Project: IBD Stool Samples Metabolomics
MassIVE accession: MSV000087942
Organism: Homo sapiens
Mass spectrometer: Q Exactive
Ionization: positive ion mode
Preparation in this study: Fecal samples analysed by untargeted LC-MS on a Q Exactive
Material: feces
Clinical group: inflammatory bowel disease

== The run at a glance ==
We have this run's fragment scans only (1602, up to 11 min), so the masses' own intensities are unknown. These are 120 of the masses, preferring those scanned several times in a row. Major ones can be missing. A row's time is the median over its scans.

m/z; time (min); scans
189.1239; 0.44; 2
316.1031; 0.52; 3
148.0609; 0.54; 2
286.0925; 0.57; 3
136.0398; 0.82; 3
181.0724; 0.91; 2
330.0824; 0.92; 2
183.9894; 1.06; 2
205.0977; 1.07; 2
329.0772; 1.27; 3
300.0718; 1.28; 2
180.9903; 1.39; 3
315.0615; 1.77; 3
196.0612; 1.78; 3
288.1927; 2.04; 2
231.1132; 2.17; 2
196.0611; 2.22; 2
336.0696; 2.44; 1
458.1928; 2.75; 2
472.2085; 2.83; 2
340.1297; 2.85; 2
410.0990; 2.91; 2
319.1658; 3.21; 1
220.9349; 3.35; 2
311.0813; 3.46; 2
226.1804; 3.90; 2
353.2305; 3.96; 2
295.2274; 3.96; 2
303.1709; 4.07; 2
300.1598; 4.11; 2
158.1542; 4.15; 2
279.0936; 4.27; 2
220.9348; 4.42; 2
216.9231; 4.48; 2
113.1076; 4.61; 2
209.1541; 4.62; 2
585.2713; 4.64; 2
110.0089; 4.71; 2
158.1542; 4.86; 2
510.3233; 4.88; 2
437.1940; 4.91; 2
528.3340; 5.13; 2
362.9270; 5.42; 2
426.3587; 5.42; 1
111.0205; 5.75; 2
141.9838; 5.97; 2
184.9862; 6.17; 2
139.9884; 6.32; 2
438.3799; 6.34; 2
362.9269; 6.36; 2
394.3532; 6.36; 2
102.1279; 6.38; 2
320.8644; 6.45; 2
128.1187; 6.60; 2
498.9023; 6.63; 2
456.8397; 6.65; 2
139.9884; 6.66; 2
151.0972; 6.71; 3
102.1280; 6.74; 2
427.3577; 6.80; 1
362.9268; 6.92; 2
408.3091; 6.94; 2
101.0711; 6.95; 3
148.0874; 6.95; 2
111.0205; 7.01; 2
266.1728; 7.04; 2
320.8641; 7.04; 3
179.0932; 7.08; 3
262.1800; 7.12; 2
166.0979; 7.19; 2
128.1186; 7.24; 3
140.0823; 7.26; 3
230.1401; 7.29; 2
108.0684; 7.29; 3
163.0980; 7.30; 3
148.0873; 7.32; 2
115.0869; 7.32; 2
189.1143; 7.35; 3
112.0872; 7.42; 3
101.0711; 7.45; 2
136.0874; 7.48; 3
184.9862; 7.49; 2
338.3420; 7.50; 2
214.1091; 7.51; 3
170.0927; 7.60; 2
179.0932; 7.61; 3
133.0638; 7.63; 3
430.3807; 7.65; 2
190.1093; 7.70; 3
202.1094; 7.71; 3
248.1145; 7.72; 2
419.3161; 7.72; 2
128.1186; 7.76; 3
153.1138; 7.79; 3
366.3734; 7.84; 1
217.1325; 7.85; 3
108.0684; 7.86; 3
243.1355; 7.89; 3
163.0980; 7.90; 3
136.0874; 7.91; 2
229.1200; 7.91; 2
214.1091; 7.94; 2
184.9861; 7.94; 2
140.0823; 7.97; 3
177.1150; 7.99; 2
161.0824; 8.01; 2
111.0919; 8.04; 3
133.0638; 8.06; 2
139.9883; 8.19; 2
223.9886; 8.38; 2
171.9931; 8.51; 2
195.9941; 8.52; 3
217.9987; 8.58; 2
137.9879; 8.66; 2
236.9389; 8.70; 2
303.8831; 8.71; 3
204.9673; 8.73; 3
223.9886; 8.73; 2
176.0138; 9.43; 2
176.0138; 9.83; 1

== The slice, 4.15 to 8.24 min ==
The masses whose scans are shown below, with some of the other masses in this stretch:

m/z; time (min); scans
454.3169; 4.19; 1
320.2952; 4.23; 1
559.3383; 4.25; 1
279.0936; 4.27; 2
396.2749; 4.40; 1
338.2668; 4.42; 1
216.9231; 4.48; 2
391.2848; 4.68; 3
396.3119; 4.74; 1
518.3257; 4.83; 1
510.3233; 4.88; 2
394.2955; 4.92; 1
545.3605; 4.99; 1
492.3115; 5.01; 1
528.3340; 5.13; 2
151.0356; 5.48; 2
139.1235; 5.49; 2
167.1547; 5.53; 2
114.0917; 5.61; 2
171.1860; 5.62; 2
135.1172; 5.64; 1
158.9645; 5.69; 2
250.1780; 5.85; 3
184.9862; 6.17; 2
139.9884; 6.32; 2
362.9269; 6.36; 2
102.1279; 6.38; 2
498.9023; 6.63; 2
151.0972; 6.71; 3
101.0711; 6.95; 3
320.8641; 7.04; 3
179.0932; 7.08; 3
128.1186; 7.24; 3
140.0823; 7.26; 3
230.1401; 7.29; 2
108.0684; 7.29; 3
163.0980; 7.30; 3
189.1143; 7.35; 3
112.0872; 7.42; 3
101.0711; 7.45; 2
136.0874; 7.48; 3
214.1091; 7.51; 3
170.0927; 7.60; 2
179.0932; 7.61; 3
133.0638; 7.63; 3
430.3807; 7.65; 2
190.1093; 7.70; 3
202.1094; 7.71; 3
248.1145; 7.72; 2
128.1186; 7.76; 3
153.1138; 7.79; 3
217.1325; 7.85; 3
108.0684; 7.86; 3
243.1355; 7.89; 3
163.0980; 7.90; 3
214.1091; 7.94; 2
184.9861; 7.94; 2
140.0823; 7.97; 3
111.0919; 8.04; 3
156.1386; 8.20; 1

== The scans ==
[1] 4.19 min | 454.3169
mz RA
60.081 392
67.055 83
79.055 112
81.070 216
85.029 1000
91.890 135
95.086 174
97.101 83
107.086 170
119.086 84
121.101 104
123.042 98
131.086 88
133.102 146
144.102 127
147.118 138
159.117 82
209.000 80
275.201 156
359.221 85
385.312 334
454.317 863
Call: CAR 18:3;O2, C25H43NO6, [M+H]+; acylcarnitine by its class-specific fragments.
Peaks: 454.317: precursor | 275.201: C18H27O2+ | 159.117: C12H15+ | 147.118: C11H15+ | 144.102: C7H14NO2+ | 133.102: C10H13+ | 131.086: C10H11+ | 121.101: C9H13+ | 119.086: C9H11+ | 107.086: C8H11+ | 97.101: C7H13+ | 95.086: C7H11+ | 85.029: C4H5O2+ | 81.070: C6H9+ | 79.055: C6H7+ | 67.055: C5H7+ | 60.081: C3H10N+

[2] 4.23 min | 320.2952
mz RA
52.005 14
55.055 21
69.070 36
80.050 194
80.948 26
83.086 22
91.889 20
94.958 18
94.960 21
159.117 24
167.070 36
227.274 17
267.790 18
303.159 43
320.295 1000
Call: The ion is C21H38NO+.
Peaks: 320.295: precursor | 227.274: C16H35+ (C5H3NO lost) | 159.117: C12H15+ | 83.086: C6H11+ | 80.050: C5H6N+ | 69.070: C5H9+ | 55.055: C4H7+

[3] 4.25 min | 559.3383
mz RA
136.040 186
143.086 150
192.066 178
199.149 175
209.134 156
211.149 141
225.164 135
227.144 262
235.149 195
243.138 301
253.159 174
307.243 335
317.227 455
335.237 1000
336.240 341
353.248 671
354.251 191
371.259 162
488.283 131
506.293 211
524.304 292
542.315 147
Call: Ion C31H47N2O7+, likely [M+NH4]+ of C31H43NO7; structure open.
Peaks: 506.293: C31H40NO5+ (2 H2O + NH3 lost) | 371.259: C24H35O3+ | 353.248: C24H33O2+ | 335.237: C24H31O+ | 317.227: C24H29+ | 307.243: C23H31+ | 253.159: C18H21O+ | 243.138: C16H19O2+ | 235.149: C18H19+ | 227.144: C16H19O+ | 225.164: C17H21+ | 211.149: C16H19+ | 209.134: C16H17+ | 199.149: C15H19+ | 192.066: C10H10NO3+ | 143.086: C11H11+ | 136.040: C7H6NO2+
Ranked candidates for C31H43NO7 [M+NH4]+: CC(CCC(=O)Nc1ccc(O)c(C(=O)O)c1)C1CCC2C3C(=O)CC4CC(O)CCC4(C)C3CC(O)C12C (in silico): 0.20 | none of these: 0.80

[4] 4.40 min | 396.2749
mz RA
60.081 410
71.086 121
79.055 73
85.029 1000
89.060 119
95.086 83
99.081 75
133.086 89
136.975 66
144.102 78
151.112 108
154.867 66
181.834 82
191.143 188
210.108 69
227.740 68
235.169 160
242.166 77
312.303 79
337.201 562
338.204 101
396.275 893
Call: Level 3: CAR 15:3;O | C22H37NO5 | [M+H]+.
Peaks: 396.275: precursor | 337.201: C19H29O5+ (C3H9N lost) | 235.169: C15H23O2+ | 191.143: C13H19O+ | 151.112: C10H15O+ | 144.102: C7H14NO2+ | 99.081: C6H11O+ | 95.086: C7H11+ | 85.029: C4H5O2+ | 79.055: C6H7+ | 71.086: C5H11+ | 60.081: C3H10N+

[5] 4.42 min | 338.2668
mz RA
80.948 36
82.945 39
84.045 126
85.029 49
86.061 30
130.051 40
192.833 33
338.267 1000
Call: Ion formula probably C18H37NNaO3+. This ion alone may not settle the call.
Peaks: 338.267: precursor | 86.061: C4H8NO+ | 85.029: C4H5O2+ | 84.045: C4H6NO+

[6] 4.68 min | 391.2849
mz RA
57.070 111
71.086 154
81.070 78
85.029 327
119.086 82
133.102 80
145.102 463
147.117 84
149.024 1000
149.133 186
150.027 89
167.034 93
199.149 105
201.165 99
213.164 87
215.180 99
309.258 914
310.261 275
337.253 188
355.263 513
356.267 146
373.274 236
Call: The ion is C24H39O4+. Likely class: Steroids and steroid derivatives.
Peaks: 373.274: C24H37O3+ (H2O lost) | 355.263: C24H35O2+ (2 H2O lost) | 337.253: C24H33O+ (3 H2O lost) | 309.258: C23H33+ | 215.180: C16H23+ | 213.164: C16H21+ | 201.165: C15H21+ | 199.149: C15H19+ | 167.034: C8H7O4+ | 149.133: C11H17+ | 149.024: C8H5O3+ | 147.117: C11H15+ | 145.102: C11H13+ | 133.102: C10H13+ | 119.086: C9H11+ | 85.029: C4H5O2+ | 81.070: C6H9+ | 71.086: C5H11+ | 57.070: C4H9+

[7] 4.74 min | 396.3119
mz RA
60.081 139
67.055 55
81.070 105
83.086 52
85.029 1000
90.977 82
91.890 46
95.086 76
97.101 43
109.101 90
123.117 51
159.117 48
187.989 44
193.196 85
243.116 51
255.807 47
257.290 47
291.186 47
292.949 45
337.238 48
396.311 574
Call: Fragments are those of a acylcarnitine. Mass fits CAR 16:2, C23H41NO4, as [M+H]+.
Peaks: 396.311: precursor | 337.238: C20H33O4+ (C3H9N lost) | 193.196: C14H25+ | 159.117: C12H15+ | 123.117: C9H15+ | 109.101: C8H13+ | 97.101: C7H13+ | 95.086: C7H11+ | 85.029: C4H5O2+ | 83.086: C6H11+ | 81.070: C6H9+ | 67.055: C5H7+ | 60.081: C3H10N+

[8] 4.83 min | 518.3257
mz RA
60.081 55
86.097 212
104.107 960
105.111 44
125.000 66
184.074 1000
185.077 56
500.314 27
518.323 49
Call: Level 3: LPC 18:3 | C26H48NO7P | [M+H]+.
Peaks: 518.323: precursor | 184.074: C5H15NO4P+ | 125.000: C2H6O4P+ | 104.107: C5H14NO+ | 86.097: C5H12N+ | 60.081: C3H10N+

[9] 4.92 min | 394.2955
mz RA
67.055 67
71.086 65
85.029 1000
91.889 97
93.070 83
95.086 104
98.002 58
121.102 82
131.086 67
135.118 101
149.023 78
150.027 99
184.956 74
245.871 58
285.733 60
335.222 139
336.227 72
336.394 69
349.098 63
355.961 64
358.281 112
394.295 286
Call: The ion is C23H40NO4+. Likely class: Fatty Acyls.
Peaks: 394.295: precursor | 335.222: C20H31O4+ (C3H9N lost) | 149.023: C8H5O3+ | 135.118: C10H15+ | 131.086: C10H11+ | 121.102: C9H13+ | 95.086: C7H11+ | 93.070: C7H9+ | 85.029: C4H5O2+ | 71.086: C5H11+ | 67.055: C5H7+

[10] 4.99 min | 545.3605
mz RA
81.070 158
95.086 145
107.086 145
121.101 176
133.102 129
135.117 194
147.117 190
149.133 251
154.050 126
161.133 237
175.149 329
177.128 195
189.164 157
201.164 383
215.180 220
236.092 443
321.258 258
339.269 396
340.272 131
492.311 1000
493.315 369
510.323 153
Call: Tentatively CC(CCC(=O)Nc1ccc(O)c(C(=O)O)c1)C1CCC2C3C(O)CC4CC(O)CCC4(C)C3CCC12C or a related isomer (C31H45NO6, [M+NH4]+). Likely class: Steroids and steroid derivatives.
Peaks: 510.323: C31H44NO5+ (H2O + NH3 lost) | 492.311: C31H42NO4+ (2 H2O + NH3 lost) | 339.269: C24H35O+ | 321.258: C24H33+ | 236.092: C12H14NO4+ | 215.180: C16H23+ | 201.164: C15H21+ | 189.164: C14H21+ | 177.128: C12H17O+ | 175.149: C13H19+ | 161.133: C12H17+ | 154.050: C7H8NO3+ | 149.133: C11H17+ | 147.117: C11H15+ | 135.117: C10H15+ | 133.102: C10H13+ | 121.101: C9H13+ | 107.086: C8H11+ | 95.086: C7H11+ | 81.070: C6H9+
Ranked candidates for C31H45NO6 [M+NH4]+: CC(CCC(=O)Nc1ccc(O)c(C(=O)O)c1)C1CCC2C3C(O)CC4CC(O)CCC4(C)C3CCC12C: 0.39 | none of these: 0.61

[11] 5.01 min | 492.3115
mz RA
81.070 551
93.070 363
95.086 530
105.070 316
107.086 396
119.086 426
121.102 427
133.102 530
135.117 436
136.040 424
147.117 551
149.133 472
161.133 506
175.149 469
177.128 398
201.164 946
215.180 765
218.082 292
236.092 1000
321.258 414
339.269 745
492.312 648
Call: Comes out with scan 10, and together they fit one molecule, C31H45NO6, as [M+NH4]+ there and [M+H-2H2O]+ here. So this ion is probably C31H42NO4+.
Peaks: 492.312: precursor | 339.269: C24H35O+ | 321.258: C24H33+ | 236.092: C12H14NO4+ | 218.082: C12H12NO3+ | 215.180: C16H23+ | 201.164: C15H21+ | 177.128: C12H17O+ | 175.149: C13H19+ | 161.133: C12H17+ | 149.133: C11H17+ | 147.117: C11H15+ | 136.040: C7H6NO2+ | 135.117: C10H15+ | 133.102: C10H13+ | 121.102: C9H13+ | 119.086: C9H11+ | 107.086: C8H11+ | 105.070: C8H9+ | 95.086: C7H11+ | 93.070: C7H9+ | 81.070: C6H9+
Ranked candidates for C31H45NO6 [M+H-2H2O]+: CC(CCC(=O)Nc1ccc(O)c(C(=O)O)c1)C1CCC2C3CCC4CC(O)CCC4(C)C3CC(O)C12C (in silico): 0.12 | CC(CCC(=O)Nc1ccc(O)c(C(=O)O)c1)C1CCC2C3C(O)CC4CC(O)CCC4(C)C3CCC12C: 0.05 | none of these: 0.83

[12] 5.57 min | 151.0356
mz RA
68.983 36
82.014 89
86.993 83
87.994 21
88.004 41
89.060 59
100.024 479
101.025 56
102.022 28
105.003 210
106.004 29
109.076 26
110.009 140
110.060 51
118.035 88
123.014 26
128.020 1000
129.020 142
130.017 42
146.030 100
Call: Probably not a sample metabolite as such: magnesium adduct ion, MgC5H7N2O2+.

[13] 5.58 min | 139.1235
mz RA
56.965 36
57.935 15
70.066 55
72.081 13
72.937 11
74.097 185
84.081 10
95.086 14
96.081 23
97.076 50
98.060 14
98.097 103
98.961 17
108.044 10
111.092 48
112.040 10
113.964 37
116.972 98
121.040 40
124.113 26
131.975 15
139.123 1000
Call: Ion formula probably C8H15N2+. A better scan would help confirm this.
Peaks: 139.123: precursor | 111.092: C6H11N2+ (C2H4 lost) | 98.097: C6H12N+ (C2H3N lost) | 97.076: C5H9N2+ (C3H6 lost) | 96.081: C6H10N+ (C2H5N lost) | 95.086: C7H11+ (CH4N2 lost) | 84.081: C5H10N+ (C3H5N lost) | 74.097: C4H12N+ (C4H3N lost) | 72.081: C4H10N+ (C4H5N lost) | 70.066: C4H8N+ (C4H7N lost)

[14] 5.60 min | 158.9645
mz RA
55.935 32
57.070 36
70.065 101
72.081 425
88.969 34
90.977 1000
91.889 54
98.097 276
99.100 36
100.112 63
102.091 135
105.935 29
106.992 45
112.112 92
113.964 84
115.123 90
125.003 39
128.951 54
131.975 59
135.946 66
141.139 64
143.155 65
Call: Not annotated.

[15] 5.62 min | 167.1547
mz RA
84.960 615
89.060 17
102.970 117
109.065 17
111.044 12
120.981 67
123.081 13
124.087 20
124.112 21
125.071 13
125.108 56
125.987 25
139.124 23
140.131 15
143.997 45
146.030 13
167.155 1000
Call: Ion formula probably C10H19N2+. The call may need more than this one scan.

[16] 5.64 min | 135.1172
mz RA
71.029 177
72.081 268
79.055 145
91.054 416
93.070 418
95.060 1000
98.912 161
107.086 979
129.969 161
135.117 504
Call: Tentatively Carveol, C=C(C)C1CC=C(C)C(O)C1 (C10H16O, [M+H-H2O]+).
Peaks: 135.117: precursor | 107.086: C8H11+ (C2H4 lost) | 93.070: C7H9+ (C3H6 lost) | 91.054: C7H7+ (C3H8 lost) | 79.055: C6H7+ (C4H8 lost)
Ranked candidates for C10H16O [M+H-H2O]+: Carveol, C=C(C)C1CC=C(C)C(O)C1: 0.53 | Perillyl alcohol, C=C(C)C1CC=C(CO)CC1: 0.05 | none of these: 0.42

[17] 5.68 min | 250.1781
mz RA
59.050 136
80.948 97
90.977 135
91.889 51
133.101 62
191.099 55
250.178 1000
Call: The ion is C13H25NNaO2+. This ion alone may not settle the call.

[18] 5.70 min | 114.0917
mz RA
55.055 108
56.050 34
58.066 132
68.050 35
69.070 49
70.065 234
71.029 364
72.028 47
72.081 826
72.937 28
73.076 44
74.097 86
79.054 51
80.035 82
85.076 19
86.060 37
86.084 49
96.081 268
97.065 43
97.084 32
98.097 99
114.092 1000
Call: Ion C6H12NO+, likely [M+H]+ of C6H11NO; structure open.
Peaks: 114.092: precursor | 97.065: C6H9O+ (NH3 lost) | 96.081: C6H10N+ (H2O lost) | 86.060: C4H8NO+ (C2H4 lost) | 79.054: C6H7+ (H2O + NH3 lost) | 72.081: C4H10N+ (C2H2O lost) | 70.065: C4H8N+ (C2H4O lost) | 69.070: C5H9+ (CH3NO lost) | 68.050: C4H6N+ (C2H6O lost) | 58.066: C3H8N+ (C3H4O lost) | 56.050: C3H6N+ (C3H6O lost) | 55.055: C4H7+ (C2H5NO lost)
Ranked candidates for C6H11NO [M+H]+: 3-iminohexan-2-one, CCCC(=N)C(C)=O: 0.08 | 2-Acetylpyrrolidine, CC(=O)C1CCCN1: 0.05 | 5-iminohexan-2-one, CC(=N)CCC(C)=O: 0.03 | none of these: 0.84

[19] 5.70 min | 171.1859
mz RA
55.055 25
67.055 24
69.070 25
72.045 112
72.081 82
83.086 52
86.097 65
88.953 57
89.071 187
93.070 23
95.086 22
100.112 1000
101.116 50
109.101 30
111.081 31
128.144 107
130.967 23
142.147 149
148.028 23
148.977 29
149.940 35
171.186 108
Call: Ion C10H23N2+, likely [M+H]+ of C10H22N2; structure open.
Peaks: 171.186: precursor | 128.144: C8H18N+ (C2H5N lost) | 100.112: C6H14N+ (C4H9N lost) | 86.097: C5H12N+ (C5H11N lost) | 83.086: C6H11+ (C4H12N2 lost) | 72.081: C4H10N+ (C6H13N lost)

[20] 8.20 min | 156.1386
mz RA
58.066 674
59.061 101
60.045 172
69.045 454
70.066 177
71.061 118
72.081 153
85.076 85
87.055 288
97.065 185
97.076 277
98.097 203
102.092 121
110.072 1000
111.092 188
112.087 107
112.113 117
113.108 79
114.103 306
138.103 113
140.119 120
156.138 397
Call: Ion C9H18NO+, likely [M+H]+ of C9H17NO; structure open.

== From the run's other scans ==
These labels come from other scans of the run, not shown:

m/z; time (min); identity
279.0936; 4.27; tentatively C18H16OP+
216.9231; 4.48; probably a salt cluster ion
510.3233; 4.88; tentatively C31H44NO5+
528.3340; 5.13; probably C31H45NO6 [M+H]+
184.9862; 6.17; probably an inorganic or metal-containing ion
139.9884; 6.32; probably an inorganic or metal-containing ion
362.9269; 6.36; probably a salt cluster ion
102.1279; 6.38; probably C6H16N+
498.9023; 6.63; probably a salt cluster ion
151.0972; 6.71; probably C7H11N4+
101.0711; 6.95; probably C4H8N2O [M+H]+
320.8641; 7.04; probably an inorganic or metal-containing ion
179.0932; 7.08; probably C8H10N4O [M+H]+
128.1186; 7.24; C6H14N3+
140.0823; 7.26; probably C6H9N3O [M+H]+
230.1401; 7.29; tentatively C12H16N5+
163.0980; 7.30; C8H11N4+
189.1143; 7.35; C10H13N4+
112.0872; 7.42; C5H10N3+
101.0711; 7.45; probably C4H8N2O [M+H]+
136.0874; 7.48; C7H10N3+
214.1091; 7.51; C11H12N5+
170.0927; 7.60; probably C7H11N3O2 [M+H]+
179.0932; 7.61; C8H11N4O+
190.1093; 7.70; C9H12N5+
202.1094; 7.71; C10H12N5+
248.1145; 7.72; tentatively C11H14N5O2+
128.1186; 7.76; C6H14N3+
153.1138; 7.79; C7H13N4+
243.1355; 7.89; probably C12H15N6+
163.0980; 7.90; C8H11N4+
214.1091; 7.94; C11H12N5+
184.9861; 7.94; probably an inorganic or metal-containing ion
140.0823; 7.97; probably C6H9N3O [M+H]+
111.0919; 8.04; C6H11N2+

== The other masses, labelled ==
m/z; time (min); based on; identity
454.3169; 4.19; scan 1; CAR 18:3;O2, C25H43NO6 [M+H]+
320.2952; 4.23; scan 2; C21H38NO+
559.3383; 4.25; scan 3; probably C31H43NO7 [M+NH4]+
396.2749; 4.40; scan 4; CAR 15:3;O, C22H37NO5 [M+H]+
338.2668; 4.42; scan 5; tentatively C18H37NNaO3+
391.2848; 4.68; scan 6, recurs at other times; C24H39O4+ (perhaps background, or a peak's tail)
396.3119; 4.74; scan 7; CAR 16:2, C23H41NO4 [M+H]+
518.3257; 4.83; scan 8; LPC 18:3, C26H48NO7P [M+H]+
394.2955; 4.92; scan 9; C23H40NO4+
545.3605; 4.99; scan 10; tentatively CC(CCC(=O)Nc1ccc(O)c(C(=O)O)c1)C1CCC2C3C(O)CC4CC(O)CCC4(C)C3CCC12C or an isomer, C31H45NO6 [M+NH4]+
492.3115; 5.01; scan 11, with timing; probably [M+H-2H2O]+ of the molecule that gives 545.3605 (C31H45NO6)
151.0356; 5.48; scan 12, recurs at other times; probably a magnesium adduct ion (perhaps background, or a peak's tail)
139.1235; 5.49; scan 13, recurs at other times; tentatively C8H15N2+ (perhaps background, or a peak's tail)
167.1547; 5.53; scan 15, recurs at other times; tentatively C10H19N2+ (perhaps background, or a peak's tail)
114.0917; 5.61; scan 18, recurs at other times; probably C6H11NO [M+H]+ (perhaps background, or a peak's tail)
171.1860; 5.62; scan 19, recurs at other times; probably C10H22N2 [M+H]+ (perhaps background, or a peak's tail)
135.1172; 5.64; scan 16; tentatively Carveol, C10H16O [M+H-H2O]+
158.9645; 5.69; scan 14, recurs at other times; unknown (perhaps background, or a peak's tail)
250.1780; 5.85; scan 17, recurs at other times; probably C13H25NNaO2+ (perhaps background, or a peak's tail)
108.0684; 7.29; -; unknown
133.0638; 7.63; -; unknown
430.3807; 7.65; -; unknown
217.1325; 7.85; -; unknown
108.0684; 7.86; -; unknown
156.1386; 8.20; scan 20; probably C9H17NO [M+H]+

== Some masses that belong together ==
- At 4.99 min, 2 masses probably come from one molecule, tentatively CC(CCC(=O)Nc1ccc(O)c(C(=O)O)c1)C1CCC2C3C(O)CC4CC(O)CCC4(C)C3CCC12C or an isomer (C31H45NO6): 545.3605 [M+NH4]+ and 492.3115 [M+H-2H2O]+.